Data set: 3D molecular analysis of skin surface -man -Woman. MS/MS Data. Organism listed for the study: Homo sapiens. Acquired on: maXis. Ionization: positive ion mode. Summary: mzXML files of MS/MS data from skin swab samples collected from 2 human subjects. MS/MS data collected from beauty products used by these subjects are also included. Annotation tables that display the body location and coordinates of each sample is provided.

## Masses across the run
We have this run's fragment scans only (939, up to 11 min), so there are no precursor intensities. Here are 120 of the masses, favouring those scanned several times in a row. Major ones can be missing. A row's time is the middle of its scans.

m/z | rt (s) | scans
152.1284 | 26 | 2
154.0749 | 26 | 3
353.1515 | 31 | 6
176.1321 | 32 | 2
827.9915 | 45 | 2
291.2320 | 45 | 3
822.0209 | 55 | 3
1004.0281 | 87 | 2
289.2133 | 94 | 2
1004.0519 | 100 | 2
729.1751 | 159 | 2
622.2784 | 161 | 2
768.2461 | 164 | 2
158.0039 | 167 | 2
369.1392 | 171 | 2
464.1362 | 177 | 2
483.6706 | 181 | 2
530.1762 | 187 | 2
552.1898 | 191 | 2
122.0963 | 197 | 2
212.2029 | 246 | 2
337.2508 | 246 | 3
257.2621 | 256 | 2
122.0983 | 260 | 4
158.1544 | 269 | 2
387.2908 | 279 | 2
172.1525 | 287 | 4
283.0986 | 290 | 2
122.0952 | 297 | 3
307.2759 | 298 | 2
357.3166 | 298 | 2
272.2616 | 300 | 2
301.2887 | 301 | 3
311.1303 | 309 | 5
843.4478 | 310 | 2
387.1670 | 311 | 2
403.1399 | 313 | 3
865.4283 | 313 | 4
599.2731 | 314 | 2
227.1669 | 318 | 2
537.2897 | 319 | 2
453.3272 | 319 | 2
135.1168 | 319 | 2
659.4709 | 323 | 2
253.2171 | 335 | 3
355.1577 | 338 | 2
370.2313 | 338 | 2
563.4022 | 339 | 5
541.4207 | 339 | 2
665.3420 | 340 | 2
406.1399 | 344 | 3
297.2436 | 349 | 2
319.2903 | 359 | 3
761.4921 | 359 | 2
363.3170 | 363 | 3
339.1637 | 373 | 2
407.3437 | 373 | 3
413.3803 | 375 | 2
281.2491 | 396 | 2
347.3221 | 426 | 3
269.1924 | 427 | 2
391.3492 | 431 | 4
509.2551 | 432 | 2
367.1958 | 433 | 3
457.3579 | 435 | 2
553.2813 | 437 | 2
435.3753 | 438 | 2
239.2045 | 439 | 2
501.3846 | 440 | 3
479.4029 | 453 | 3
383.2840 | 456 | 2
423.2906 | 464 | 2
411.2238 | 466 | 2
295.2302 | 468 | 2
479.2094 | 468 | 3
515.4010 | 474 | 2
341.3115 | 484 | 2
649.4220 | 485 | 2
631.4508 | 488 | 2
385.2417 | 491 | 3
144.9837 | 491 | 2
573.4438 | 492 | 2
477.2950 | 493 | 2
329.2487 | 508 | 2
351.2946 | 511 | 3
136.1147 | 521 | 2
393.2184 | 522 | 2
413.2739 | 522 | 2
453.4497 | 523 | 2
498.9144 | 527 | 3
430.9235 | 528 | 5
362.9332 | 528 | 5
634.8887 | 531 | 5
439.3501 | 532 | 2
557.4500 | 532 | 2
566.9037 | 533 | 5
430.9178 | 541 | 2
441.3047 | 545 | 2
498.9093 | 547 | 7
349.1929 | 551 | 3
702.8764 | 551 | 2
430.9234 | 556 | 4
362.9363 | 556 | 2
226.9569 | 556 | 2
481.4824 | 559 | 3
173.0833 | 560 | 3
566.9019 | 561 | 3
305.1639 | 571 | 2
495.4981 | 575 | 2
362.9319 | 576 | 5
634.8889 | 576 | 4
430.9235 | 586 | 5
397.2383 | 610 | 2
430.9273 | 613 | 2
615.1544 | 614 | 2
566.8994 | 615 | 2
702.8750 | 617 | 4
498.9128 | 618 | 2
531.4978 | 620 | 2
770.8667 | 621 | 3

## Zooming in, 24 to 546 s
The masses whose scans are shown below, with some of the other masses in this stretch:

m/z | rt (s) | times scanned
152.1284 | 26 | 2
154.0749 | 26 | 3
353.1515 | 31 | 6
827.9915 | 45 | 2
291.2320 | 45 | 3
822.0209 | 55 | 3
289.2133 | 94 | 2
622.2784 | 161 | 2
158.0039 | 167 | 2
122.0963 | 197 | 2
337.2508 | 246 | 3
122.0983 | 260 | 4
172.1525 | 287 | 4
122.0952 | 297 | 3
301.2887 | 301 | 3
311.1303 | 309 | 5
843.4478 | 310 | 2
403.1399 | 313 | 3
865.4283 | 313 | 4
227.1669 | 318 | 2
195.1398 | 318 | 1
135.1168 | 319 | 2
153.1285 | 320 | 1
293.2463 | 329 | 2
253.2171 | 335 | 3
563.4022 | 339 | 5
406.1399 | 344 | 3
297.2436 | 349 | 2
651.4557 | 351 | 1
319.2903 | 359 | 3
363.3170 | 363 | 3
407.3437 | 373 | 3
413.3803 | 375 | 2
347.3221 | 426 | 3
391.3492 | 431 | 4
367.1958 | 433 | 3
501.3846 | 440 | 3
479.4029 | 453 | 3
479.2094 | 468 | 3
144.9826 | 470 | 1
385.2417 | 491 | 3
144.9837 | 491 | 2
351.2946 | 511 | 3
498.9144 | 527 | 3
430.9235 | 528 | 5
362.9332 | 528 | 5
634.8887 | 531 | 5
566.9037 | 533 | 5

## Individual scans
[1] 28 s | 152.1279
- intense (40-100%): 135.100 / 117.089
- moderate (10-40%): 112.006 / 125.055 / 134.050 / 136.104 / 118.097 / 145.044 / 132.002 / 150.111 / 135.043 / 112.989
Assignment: Ion formula probably C6H18NO3+. The call may need more than this one scan. Much of the strong signal is not assigned to this ion.

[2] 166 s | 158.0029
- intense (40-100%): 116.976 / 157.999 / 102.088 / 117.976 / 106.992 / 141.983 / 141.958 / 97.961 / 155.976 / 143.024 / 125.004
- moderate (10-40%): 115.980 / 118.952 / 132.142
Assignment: Reads as inorganic or metal-containing ion.

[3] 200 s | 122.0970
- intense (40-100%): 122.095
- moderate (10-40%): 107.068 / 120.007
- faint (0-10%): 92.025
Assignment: Ion formula probably C8H12N+.

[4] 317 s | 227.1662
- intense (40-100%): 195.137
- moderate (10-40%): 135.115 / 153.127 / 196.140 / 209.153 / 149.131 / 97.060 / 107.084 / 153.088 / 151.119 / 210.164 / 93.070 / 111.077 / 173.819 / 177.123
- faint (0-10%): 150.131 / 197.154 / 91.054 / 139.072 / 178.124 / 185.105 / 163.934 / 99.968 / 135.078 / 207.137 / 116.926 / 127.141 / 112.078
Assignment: [M+H]+ of C13H22O3; best candidate, uncertain: Methyl dihydrojasmonate, CCCCCC1C(=O)CCC1CC(=O)OC.
Candidates for C13H22O3 [M+H]+, with the chance of each: Methyl dihydrojasmonate, CCCCCC1C(=O)CCC1CC(=O)OC 0.58 | methyl 2-[2-(3-methylbutyl)-3-oxocyclopentyl]acetate, COC(=O)CC1CCC(=O)C1CCC(C)C 0.07 | other 0.35
Fragment ions: 209.153 = C13H21O2+ (H2O lost) | 197.154 = C12H21O2+ (CH2O lost) | 195.137 = C12H19O2+ (CH4O lost) | 153.127 = C10H17O+ (C3H6O2 lost) | 135.115 = C10H15+ (C3H8O3 lost) | 93.070 = C7H9+ (C6H14O3 lost) | 91.054 = C7H7+

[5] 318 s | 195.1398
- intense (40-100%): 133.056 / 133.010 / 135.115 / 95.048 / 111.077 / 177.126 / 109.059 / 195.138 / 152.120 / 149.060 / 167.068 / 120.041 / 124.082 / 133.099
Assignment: Ion formula probably C12H19O2+. Possibly formed in the source. Much of the strong signal is not assigned to this ion.

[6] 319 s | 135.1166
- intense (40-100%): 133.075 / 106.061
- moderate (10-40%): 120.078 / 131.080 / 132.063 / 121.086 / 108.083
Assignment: Ion formula probably C10H15+. Possibly formed in the source. Much of the strong signal is not assigned to this ion.

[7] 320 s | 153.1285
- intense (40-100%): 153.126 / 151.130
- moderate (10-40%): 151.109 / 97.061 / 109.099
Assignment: Ion formula probably C10H17O+. Possibly formed in the source. Much of the strong signal is not assigned to this ion.

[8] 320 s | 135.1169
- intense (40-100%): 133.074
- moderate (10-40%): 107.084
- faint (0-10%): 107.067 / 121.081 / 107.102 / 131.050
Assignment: Ion formula probably C10H15+. Possibly formed in the source. Much of the strong signal is not assigned to this ion.

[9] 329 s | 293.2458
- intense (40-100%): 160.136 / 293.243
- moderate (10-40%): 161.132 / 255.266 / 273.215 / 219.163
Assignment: Likely Edetol, CC(O)CN(CCN(CC(C)O)CC(C)O)CC(C)O (C14H32N2O4, [M+H]+). Much of the strong signal is not assigned to this ion.

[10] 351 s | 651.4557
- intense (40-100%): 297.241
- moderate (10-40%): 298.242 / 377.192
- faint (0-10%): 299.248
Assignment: Ion formula probably C34H68O9P+.
Fragment ions: 377.192 = C14H34O9P+ | 297.241 = C18H33O3+

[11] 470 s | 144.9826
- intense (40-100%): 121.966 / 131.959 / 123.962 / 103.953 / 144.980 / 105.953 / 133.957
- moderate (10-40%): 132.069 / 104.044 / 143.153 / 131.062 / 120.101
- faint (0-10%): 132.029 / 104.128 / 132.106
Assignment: Reads as inorganic or metal-containing ion.

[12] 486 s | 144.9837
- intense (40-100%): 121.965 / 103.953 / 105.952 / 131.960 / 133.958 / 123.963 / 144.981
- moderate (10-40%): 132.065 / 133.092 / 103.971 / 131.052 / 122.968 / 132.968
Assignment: Reads as inorganic or metal-containing ion.

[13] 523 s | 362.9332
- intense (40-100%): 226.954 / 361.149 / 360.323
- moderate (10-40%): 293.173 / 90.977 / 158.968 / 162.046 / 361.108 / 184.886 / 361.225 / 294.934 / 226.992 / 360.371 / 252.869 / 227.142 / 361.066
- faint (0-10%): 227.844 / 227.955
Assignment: Reads as inorganic or metal-containing ion. A better scan would help confirm this.

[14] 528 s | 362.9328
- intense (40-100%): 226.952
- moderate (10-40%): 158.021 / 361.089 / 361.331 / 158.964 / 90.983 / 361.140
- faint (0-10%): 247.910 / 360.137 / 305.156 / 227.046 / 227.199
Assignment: Reads as inorganic or metal-containing ion.

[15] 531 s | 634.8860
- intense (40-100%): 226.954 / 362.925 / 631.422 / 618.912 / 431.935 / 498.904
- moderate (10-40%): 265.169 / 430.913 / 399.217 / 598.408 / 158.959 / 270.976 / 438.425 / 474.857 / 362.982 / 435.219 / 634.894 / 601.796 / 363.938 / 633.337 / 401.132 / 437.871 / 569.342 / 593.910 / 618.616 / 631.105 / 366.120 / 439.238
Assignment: Reads as inorganic or metal-containing ion.

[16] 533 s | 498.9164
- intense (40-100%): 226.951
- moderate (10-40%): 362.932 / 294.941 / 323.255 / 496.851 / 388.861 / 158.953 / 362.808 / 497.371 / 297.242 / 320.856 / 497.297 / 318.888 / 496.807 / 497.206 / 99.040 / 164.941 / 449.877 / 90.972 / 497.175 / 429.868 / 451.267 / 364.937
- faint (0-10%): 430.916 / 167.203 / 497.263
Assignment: Reads as inorganic or metal-containing ion.

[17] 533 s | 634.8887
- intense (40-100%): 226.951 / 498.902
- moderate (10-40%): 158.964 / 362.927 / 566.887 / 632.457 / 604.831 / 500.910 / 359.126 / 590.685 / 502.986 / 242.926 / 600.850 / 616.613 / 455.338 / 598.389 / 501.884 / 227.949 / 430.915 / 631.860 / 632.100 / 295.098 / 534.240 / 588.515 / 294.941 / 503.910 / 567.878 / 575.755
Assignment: Reads as inorganic or metal-containing ion.

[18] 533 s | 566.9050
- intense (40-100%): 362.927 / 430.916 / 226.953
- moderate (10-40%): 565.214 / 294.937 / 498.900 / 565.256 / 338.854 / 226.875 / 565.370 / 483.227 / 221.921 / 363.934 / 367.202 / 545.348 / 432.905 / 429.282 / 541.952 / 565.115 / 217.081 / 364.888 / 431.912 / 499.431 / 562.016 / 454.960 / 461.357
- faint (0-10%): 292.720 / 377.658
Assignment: Reads as inorganic or metal-containing ion.

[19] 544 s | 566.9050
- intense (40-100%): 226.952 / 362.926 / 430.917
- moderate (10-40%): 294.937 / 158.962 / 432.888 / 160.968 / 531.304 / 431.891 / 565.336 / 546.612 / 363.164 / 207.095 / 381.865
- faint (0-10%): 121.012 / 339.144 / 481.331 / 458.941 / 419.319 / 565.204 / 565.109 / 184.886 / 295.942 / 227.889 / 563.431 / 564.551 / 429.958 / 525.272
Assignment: Reads as inorganic or metal-containing ion.

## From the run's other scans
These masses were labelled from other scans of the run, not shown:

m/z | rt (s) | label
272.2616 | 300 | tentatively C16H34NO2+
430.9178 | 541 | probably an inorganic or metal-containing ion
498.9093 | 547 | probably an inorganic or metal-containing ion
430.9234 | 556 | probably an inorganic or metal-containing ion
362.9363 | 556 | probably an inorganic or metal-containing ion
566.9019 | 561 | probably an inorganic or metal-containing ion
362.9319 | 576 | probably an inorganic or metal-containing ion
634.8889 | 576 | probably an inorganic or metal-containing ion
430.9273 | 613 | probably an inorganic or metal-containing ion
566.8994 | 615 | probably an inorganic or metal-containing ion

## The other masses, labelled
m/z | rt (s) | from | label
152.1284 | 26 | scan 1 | tentatively C6H18NO3+ (the spectrum may be mixed)
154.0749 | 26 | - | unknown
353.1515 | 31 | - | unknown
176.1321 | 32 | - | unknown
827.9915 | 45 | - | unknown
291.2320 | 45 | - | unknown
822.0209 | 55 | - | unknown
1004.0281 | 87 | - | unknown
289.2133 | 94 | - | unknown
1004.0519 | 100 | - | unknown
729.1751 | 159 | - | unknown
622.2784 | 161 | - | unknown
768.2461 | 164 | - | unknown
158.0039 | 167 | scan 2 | probably an inorganic or metal-containing ion
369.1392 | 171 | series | likely an ethoxylated polymer, in a series with steps of C2H4O
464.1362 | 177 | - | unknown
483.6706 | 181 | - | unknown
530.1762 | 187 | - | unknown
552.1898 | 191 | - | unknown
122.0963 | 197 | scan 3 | tentatively C8H12N+
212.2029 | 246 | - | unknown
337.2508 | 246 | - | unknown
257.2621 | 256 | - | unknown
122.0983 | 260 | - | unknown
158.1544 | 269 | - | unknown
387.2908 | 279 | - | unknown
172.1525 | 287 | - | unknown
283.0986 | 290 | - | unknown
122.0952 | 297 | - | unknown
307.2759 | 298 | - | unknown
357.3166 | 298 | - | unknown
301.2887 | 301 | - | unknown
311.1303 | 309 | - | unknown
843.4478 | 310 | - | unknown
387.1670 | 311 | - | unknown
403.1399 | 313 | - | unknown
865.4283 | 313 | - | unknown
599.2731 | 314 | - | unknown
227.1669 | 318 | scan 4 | tentatively Methyl dihydrojasmonate, C13H22O3 [M+H]+
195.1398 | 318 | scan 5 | tentatively C12H19O2+ (the spectrum may be mixed)
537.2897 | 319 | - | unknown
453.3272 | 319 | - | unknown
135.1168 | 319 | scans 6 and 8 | tentatively C10H15+ (the spectrum may be mixed)
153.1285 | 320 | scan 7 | tentatively C10H17O+ (the spectrum may be mixed)
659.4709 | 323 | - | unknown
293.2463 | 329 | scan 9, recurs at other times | likely Edetol, C14H32N2O4 [M+H]+ (the spectrum may be mixed), usually a lab contaminant (perhaps background, or a peak's tail)
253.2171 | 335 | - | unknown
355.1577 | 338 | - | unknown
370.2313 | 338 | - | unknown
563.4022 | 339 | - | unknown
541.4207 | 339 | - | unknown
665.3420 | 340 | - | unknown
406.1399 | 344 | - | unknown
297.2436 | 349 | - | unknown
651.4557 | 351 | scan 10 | tentatively C34H68O9P+
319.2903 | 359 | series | likely an ethoxylated polymer, in a series with steps of C2H4O
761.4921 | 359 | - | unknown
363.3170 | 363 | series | likely an ethoxylated polymer, in a series with steps of C2H4O
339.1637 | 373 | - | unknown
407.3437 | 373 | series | likely an ethoxylated polymer, in a series with steps of C2H4O
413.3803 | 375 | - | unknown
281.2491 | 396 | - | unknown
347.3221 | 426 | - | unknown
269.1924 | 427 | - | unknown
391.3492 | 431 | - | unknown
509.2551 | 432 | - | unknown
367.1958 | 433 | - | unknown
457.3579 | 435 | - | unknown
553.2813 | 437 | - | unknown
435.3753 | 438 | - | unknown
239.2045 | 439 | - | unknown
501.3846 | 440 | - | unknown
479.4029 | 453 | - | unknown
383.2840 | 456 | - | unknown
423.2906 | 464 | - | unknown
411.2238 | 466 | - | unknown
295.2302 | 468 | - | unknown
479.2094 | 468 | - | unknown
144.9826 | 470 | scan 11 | probably an inorganic or metal-containing ion
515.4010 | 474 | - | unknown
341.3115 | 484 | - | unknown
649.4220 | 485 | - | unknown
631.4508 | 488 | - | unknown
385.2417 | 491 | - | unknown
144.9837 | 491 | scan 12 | probably an inorganic or metal-containing ion
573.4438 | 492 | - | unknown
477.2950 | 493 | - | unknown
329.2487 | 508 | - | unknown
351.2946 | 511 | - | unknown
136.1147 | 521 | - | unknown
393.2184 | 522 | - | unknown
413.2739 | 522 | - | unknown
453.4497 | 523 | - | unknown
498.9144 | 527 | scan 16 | probably an inorganic or metal-containing ion
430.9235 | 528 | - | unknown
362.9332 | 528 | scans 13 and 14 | probably an inorganic or metal-containing ion
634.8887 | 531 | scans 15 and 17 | probably an inorganic or metal-containing ion
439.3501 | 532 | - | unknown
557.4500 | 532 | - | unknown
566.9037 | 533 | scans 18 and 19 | probably an inorganic or metal-containing ion
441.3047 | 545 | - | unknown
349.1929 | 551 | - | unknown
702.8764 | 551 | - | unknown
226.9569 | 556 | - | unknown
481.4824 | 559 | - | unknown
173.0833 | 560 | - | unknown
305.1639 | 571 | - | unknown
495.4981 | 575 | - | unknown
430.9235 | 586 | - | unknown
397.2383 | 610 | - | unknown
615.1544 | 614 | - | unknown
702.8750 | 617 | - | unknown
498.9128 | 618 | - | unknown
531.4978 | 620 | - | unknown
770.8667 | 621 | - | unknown